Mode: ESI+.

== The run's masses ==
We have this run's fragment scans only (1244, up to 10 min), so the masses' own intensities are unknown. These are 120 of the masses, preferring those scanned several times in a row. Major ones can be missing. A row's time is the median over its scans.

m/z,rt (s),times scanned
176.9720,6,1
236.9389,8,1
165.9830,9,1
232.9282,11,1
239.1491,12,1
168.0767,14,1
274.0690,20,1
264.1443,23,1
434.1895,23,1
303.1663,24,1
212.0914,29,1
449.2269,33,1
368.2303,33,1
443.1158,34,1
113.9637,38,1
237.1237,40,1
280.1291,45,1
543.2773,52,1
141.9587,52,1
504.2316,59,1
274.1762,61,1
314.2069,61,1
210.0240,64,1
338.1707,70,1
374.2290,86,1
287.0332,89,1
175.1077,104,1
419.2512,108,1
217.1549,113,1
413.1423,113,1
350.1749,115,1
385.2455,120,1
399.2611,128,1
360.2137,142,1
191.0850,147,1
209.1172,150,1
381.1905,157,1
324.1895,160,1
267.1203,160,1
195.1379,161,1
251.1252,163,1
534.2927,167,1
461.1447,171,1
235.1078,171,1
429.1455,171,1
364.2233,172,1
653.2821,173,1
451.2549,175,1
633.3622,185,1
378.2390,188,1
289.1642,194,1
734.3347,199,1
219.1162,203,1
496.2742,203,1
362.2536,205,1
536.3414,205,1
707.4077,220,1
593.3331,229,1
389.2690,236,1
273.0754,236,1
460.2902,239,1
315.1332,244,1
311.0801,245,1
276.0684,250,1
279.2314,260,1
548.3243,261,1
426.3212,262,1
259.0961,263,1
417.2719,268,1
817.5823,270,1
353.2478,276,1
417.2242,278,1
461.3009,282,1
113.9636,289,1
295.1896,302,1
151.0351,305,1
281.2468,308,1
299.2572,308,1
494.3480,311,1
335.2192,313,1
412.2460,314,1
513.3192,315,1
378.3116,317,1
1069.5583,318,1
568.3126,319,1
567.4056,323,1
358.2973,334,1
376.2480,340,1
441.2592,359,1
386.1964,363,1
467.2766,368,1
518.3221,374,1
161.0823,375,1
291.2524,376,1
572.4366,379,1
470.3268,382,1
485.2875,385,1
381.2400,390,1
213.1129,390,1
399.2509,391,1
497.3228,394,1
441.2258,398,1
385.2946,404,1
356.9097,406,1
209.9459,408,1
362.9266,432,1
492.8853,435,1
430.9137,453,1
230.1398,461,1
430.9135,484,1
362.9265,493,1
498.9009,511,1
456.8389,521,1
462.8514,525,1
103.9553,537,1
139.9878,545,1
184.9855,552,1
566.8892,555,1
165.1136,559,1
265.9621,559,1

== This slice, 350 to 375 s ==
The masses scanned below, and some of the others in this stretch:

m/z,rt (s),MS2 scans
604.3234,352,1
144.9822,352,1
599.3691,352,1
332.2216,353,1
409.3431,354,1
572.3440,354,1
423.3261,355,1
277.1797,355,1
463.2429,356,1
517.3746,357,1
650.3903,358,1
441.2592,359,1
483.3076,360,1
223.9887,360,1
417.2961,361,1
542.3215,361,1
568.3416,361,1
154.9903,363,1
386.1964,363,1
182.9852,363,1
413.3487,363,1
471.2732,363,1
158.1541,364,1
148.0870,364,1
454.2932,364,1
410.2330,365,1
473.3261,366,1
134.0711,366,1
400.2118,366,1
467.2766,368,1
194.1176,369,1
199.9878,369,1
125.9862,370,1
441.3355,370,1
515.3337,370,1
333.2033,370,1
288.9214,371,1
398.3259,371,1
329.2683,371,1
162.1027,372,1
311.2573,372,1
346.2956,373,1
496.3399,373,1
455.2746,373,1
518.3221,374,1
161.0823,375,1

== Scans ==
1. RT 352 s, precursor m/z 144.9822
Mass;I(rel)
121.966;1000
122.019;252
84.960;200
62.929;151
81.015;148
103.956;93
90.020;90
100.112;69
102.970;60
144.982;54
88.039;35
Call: Likely inorganic or metal-containing ion.

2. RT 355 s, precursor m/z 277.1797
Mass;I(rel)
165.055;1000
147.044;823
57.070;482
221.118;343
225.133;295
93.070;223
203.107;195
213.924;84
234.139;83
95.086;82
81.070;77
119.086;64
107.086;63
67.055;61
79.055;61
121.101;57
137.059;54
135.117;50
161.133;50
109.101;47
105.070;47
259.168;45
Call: [M+H]+ of C17H24O3; best candidate, uncertain: 3,5-Di-tert-butyl-4-hydroxycinnamic acid, (E)-, CC(C)(C)c1cc(C=CC(=O)O)cc(C(C)(C)C)c1O.
Peak formulas, by exact mass:
  259.168 C17H23O2+
  221.118 C13H17O3+
  203.107 C13H15O2+
  165.055 C9H9O3+
  161.133 C12H17+
  147.044 C9H7O2+
  137.059 C8H9O2+
  135.117 C10H15+
  121.101 C9H13+
  119.086 C9H11+
  109.101 C8H13+
  107.086 C8H11+
  105.070 C8H9+
  95.086 C7H11+
  93.070 C7H9+
  81.070 C6H9+
  79.055 C6H7+
  67.055 C5H7+
  57.070 C4H9+
Chance of each structure for C17H24O3 [M+H]+:
  3,5-Di-tert-butyl-4-hydroxycinnamic acid, (E)-, CC(C)(C)c1cc(C=CC(=O)O)cc(C(C)(C)C)c1O, p=0.63
  3-(3,5-ditert-butyl-2-hydroxyphenyl)prop-2-enoic acid, CC(C)(C)c1cc(C=CC(=O)O)c(O)c(C(C)(C)C)c1, p=0.04
  6,8-ditert-butyl-2-hydroxy-2,3-dihydrochromen-4-one, CC(C)(C)c1cc2c(c(C(C)(C)C)c1)OC(O)CC2=O, p=0.03
  other, p=0.30

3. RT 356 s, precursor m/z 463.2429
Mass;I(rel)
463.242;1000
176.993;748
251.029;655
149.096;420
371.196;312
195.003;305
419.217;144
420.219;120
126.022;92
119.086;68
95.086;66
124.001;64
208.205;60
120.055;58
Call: A weak lead: LPG O-14:1, C20H41O8P, [M+Na]+.
Peak formulas, by exact mass:
  463.242 C20H41NaO8P+ (precursor)
  419.217 C18H37NaO7P+
  371.196 C17H33NaO5P+
  251.029 C6H13NaO7P+
  195.003 C3H9NaO6P+
  176.993 C3H7NaO5P+
  149.096 C10H13O+
  119.086 C9H11+
  95.086 C7H11+

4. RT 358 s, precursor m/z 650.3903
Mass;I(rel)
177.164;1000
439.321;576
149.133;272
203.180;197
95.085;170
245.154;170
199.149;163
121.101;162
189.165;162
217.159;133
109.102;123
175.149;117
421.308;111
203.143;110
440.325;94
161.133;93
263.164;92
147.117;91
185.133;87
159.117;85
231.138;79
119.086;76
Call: C35H56NO10+; most likely C35H52O10 as [M+NH4]+. No structure assigned.
Peak formulas, by exact mass:
  439.321 C29H43O3+
  263.164 C16H23O3+
  245.154 C16H21O2+
  231.138 C15H19O2+
  217.159 C15H21O+
  203.180 C15H23+
  203.143 C14H19O+
  199.149 C15H19+
  189.165 C14H21+
  185.133 C14H17+
  177.164 C13H21+
  175.149 C13H19+
  161.133 C12H17+
  159.117 C12H15+
  149.133 C11H17+
  147.117 C11H15+
  121.101 C9H13+
  119.086 C9H11+
  109.102 C8H13+
  95.085 C7H11+

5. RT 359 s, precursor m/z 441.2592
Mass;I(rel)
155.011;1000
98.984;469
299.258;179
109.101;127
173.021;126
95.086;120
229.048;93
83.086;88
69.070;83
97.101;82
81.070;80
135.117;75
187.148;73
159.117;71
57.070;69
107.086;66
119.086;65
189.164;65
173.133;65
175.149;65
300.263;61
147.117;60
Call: Appears at about the same time as scan 3, and together they fit one molecule, C20H41O8P, as [M+Na]+ there and [M+H]+ here. A weak lead: LPG O-14:1, C20H41O8P, [M+H]+.
Peak formulas, by exact mass:
  299.258 C18H35O3+
  229.048 C6H14O7P+
  189.164 C14H21+
  187.148 C14H19+
  175.149 C13H19+
  173.133 C13H17+
  173.021 C3H10O6P+
  159.117 C12H15+
  155.011 C3H8O5P+
  147.117 C11H15+
  135.117 C10H15+
  119.086 C9H11+
  109.101 C8H13+
  107.086 C8H11+
  98.984 H4O4P+
  97.101 C7H13+
  95.086 C7H11+
  83.086 C6H11+
  81.070 C6H9+
  69.070 C5H9+
  57.070 C4H9+

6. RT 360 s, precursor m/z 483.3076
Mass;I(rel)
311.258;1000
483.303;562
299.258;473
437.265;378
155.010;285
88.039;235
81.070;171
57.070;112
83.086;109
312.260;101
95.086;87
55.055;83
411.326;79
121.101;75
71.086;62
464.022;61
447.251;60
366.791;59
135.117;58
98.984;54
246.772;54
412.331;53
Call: Losses from the precursor: C2H6O to 437.265. Small ions: 135.117 C10H15+, 121.101 C9H13+, 95.086 C7H11+, 88.039 C3H6NO2+, 83.086 C6H11+, 81.070 C6H9+, 71.086 C5H11+, 57.070 C4H9+, 55.055 C4H7+.

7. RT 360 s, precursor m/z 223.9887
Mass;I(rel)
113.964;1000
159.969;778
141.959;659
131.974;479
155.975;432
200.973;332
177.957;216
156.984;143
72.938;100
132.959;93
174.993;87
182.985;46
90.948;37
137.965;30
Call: Likely inorganic or metal-containing ion.

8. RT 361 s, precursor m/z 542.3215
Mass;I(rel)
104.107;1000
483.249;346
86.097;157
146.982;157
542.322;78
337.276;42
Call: C26H50NNaO7P+; most likely C26H50NO7P as [M+Na]+. No structure assigned. Likely class: Glycerophospholipids.
Peak formulas, by exact mass:
  542.322 C26H50NNaO7P+ (precursor)
  483.249 C23H41NaO7P+
  337.276 C21H37O3+
  146.982 C2H5NaO4P+
  104.107 C5H14NO+
  86.097 C5H12N+

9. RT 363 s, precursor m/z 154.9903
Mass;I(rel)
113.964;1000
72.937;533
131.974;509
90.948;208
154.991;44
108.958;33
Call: Likely inorganic or metal-containing ion.

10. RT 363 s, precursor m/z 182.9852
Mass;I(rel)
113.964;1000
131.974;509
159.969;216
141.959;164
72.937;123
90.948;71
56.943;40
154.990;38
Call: Likely inorganic or metal-containing ion.

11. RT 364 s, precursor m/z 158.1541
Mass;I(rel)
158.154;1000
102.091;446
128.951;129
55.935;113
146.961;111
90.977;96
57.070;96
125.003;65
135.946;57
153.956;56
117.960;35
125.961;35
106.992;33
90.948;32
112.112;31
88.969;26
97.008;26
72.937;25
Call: C9H20NO+; most likely C9H19NO as [M+H]+. No structure assigned.

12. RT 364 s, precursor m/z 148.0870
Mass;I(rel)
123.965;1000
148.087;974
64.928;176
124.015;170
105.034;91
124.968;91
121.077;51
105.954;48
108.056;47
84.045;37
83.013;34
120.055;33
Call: Best ion formula, uncertain: C8H10N3+. A better scan would help confirm this.

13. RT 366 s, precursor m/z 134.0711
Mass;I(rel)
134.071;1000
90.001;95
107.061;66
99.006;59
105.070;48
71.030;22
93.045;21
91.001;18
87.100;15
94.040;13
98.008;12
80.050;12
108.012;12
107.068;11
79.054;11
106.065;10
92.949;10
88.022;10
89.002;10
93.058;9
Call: C7H8N3+; most likely C7H7N3 as [M+H]+. No structure assigned.

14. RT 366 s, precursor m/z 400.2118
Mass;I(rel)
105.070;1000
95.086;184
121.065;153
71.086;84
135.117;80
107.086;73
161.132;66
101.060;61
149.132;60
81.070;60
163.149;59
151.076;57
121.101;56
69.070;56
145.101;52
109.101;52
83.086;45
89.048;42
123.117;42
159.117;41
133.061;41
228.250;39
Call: Best ion formula, uncertain: C23H30NO5+.
Peak formulas, by exact mass:
  163.149 C12H19+
  161.132 C12H17+
  159.117 C12H15+
  151.076 C9H11O2+
  149.132 C11H17+
  145.101 C11H13+
  135.117 C10H15+
  123.117 C9H15+
  121.101 C9H13+
  121.065 C8H9O+
  109.101 C8H13+
  107.086 C8H11+
  105.070 C8H9+
  101.060 C5H9O2+
  95.086 C7H11+
  83.086 C6H11+
  81.070 C6H9+
  71.086 C5H11+
  69.070 C5H9+

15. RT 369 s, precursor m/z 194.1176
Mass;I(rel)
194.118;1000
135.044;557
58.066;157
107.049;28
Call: [M]+ of C11H16NO2; best candidate, uncertain: (4-carboxyphenyl)methyl-trimethylazanium, C[N+](C)(C)Cc1ccc(C(=O)O)cc1.
Peak formulas, by exact mass:
  194.118 C11H16NO2+ (precursor)
  135.044 C8H7O2+
  107.049 C7H7O+
  58.066 C3H8N+
Chance of each structure for C11H16NO2 [M]+:
  (4-carboxyphenyl)methyl-trimethylazanium, C[N+](C)(C)Cc1ccc(C(=O)O)cc1, p=0.58
  (3-carboxyphenyl)methyl-trimethylazanium, C[N+](C)(C)Cc1cccc(C(=O)O)c1, p=0.06
  other, p=0.36

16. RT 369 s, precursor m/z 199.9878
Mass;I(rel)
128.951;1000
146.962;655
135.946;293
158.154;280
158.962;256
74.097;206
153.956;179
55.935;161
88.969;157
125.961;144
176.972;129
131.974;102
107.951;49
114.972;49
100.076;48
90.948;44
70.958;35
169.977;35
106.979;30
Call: Likely inorganic or metal-containing ion.

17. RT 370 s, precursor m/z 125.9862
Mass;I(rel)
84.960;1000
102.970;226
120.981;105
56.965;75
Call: Probably not a sample metabolite as such: calcium adduct ion, CaC3H4NO2+.

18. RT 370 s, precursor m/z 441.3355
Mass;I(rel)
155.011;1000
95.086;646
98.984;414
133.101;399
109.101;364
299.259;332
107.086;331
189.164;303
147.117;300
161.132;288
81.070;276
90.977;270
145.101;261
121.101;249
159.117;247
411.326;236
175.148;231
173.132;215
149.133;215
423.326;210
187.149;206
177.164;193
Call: Composition C29H45O3+; not identified further. A better scan would help confirm this.
Peak formulas, by exact mass:
  423.326 C29H43O2+
  411.326 C28H43O2+
  299.259 C18H35O3+
  189.164 C14H21+
  187.149 C14H19+
  177.164 C13H21+
  175.148 C13H19+
  173.132 C13H17+
  161.132 C12H17+
  159.117 C12H15+
  149.133 C11H17+
  147.117 C11H15+
  145.101 C11H13+
  133.101 C10H13+
  121.101 C9H13+
  109.101 C8H13+
  107.086 C8H11+
  95.086 C7H11+
  81.070 C6H9+

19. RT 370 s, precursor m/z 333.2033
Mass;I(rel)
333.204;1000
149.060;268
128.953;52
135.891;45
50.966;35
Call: Best ion formula, uncertain: C18H30NaO4+. A better scan would help confirm this.
Peak formulas, by exact mass:
  333.204 C18H30NaO4+ (precursor)
  149.060 C9H9O2+
Chance of each structure for C18H30O4 [M+Na]+:
  4-hydroxy-6-(2-hydroxytridecyl)-pyran-2-one, CCCCCCCCCCCC(O)Cc1cc(O)cc(=O)o1, p=0.07
  Hygrophorone C12, CCCCCCCCCCCCC(=O)C1(O)C(=O)C=CC1O, p=0.03
  other, p=0.90

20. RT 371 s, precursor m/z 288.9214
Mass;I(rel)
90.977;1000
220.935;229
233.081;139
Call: Likely inorganic or metal-containing ion.

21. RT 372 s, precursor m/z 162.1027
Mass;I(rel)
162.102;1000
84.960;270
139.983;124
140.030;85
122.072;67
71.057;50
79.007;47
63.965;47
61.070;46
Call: Best ion formula, uncertain: C9H12N3+. A better scan would help confirm this.

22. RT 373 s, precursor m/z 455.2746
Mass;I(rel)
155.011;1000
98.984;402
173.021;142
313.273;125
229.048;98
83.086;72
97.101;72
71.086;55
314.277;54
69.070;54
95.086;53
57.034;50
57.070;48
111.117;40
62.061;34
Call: A weak lead: LPG O-15:1, C21H43O8P, [M+H]+.
Peak formulas, by exact mass:
  313.273 C19H37O3+
  229.048 C6H14O7P+
  173.021 C3H10O6P+
  155.011 C3H8O5P+
  98.984 H4O4P+
  97.101 C7H13+
  95.086 C7H11+
  83.086 C6H11+
  71.086 C5H11+
  69.070 C5H9+
  57.070 C4H9+
  57.034 C3H5O+

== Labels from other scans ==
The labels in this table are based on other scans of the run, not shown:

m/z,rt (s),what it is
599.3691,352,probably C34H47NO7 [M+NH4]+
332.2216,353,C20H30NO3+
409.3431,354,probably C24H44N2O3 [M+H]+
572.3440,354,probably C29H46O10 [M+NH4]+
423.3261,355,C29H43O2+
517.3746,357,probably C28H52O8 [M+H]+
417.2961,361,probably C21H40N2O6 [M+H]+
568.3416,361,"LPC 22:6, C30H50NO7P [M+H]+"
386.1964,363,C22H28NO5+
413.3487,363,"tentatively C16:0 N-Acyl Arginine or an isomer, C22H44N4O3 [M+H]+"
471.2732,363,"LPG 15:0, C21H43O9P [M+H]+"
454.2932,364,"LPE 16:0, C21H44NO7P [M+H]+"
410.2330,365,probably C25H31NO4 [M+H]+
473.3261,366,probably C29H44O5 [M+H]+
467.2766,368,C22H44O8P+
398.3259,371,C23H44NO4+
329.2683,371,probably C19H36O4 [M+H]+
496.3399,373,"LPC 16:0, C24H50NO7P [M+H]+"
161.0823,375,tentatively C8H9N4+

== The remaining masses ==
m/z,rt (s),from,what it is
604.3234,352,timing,probably [M+Na]+ of the molecule that gives 599.3691 (C34H47NO7)
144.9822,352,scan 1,probably an inorganic or metal-containing ion
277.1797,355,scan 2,"tentatively 3,5-Di-tert-butyl-4-hydroxycinnamic acid, (E)-, C17H24O3 [M+H]+, usually a lab contaminant"
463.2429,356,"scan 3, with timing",probably [M+Na]+ of the molecule that gives 441.2592 (tentatively LPG O-14:1)
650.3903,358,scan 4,probably C35H52O10 [M+NH4]+
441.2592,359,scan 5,"tentatively LPG O-14:1, C20H41O8P [M+H]+"
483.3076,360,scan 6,not assigned
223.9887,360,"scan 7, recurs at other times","probably an inorganic or metal-containing ion (perhaps background, or a peak's tail)"
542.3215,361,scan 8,probably C26H50NO7P [M+Na]+
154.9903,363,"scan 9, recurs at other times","probably an inorganic or metal-containing ion (perhaps background, or a peak's tail)"
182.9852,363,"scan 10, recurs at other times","probably an inorganic or metal-containing ion (perhaps background, or a peak's tail)"
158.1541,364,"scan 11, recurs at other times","probably C9H19NO [M+H]+ (perhaps background, or a peak's tail)"
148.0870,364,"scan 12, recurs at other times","tentatively C8H10N3+ (perhaps background, or a peak's tail)"
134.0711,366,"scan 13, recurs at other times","probably C7H7N3 [M+H]+ (perhaps background, or a peak's tail)"
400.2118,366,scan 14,tentatively C23H30NO5+
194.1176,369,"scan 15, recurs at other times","tentatively (4-carboxyphenyl)methyl-trimethylazanium, C11H16NO2 [M]+, usually a lab contaminant (perhaps background, or a peak's tail)"
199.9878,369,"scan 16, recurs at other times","probably an inorganic or metal-containing ion (perhaps background, or a peak's tail)"
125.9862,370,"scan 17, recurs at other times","probably a calcium adduct ion (perhaps background, or a peak's tail)"
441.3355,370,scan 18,probably C29H45O3+
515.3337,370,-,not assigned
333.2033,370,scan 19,tentatively C18H30NaO4+
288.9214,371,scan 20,probably an inorganic or metal-containing ion
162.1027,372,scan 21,tentatively C9H12N3+
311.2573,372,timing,probably [M+H-H2O]+ of the molecule that gives 329.2683 (C19H36O4)
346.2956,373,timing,probably [M+NH4]+ of the molecule that gives 329.2683 (C19H36O4)
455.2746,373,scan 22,"tentatively LPG O-15:1, C21H43O8P [M+H]+"
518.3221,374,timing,probably [M+Na]+ of the molecule that gives 496.3399 (LPC 16:0)

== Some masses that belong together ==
- At 352 s, 2 masses probably come from one molecule, C34H47NO7: 599.3691 [M+NH4]+ and 604.3234 [M+Na]+.
- At 359 s, 2 masses probably come from one molecule, tentatively LPG O-14:1 (C20H41O8P): 441.2592 [M+H]+ and 463.2429 [M+Na]+.
- At 371 s, 3 masses probably come from one molecule, C19H36O4: 329.2683 [M+H]+, 346.2956 [M+NH4]+ and 311.2573 [M+H-H2O]+.
- At 373 s, 2 masses probably come from one molecule, LPC 16:0 (C24H50NO7P): 496.3399 [M+H]+ and 518.3221 [M+Na]+.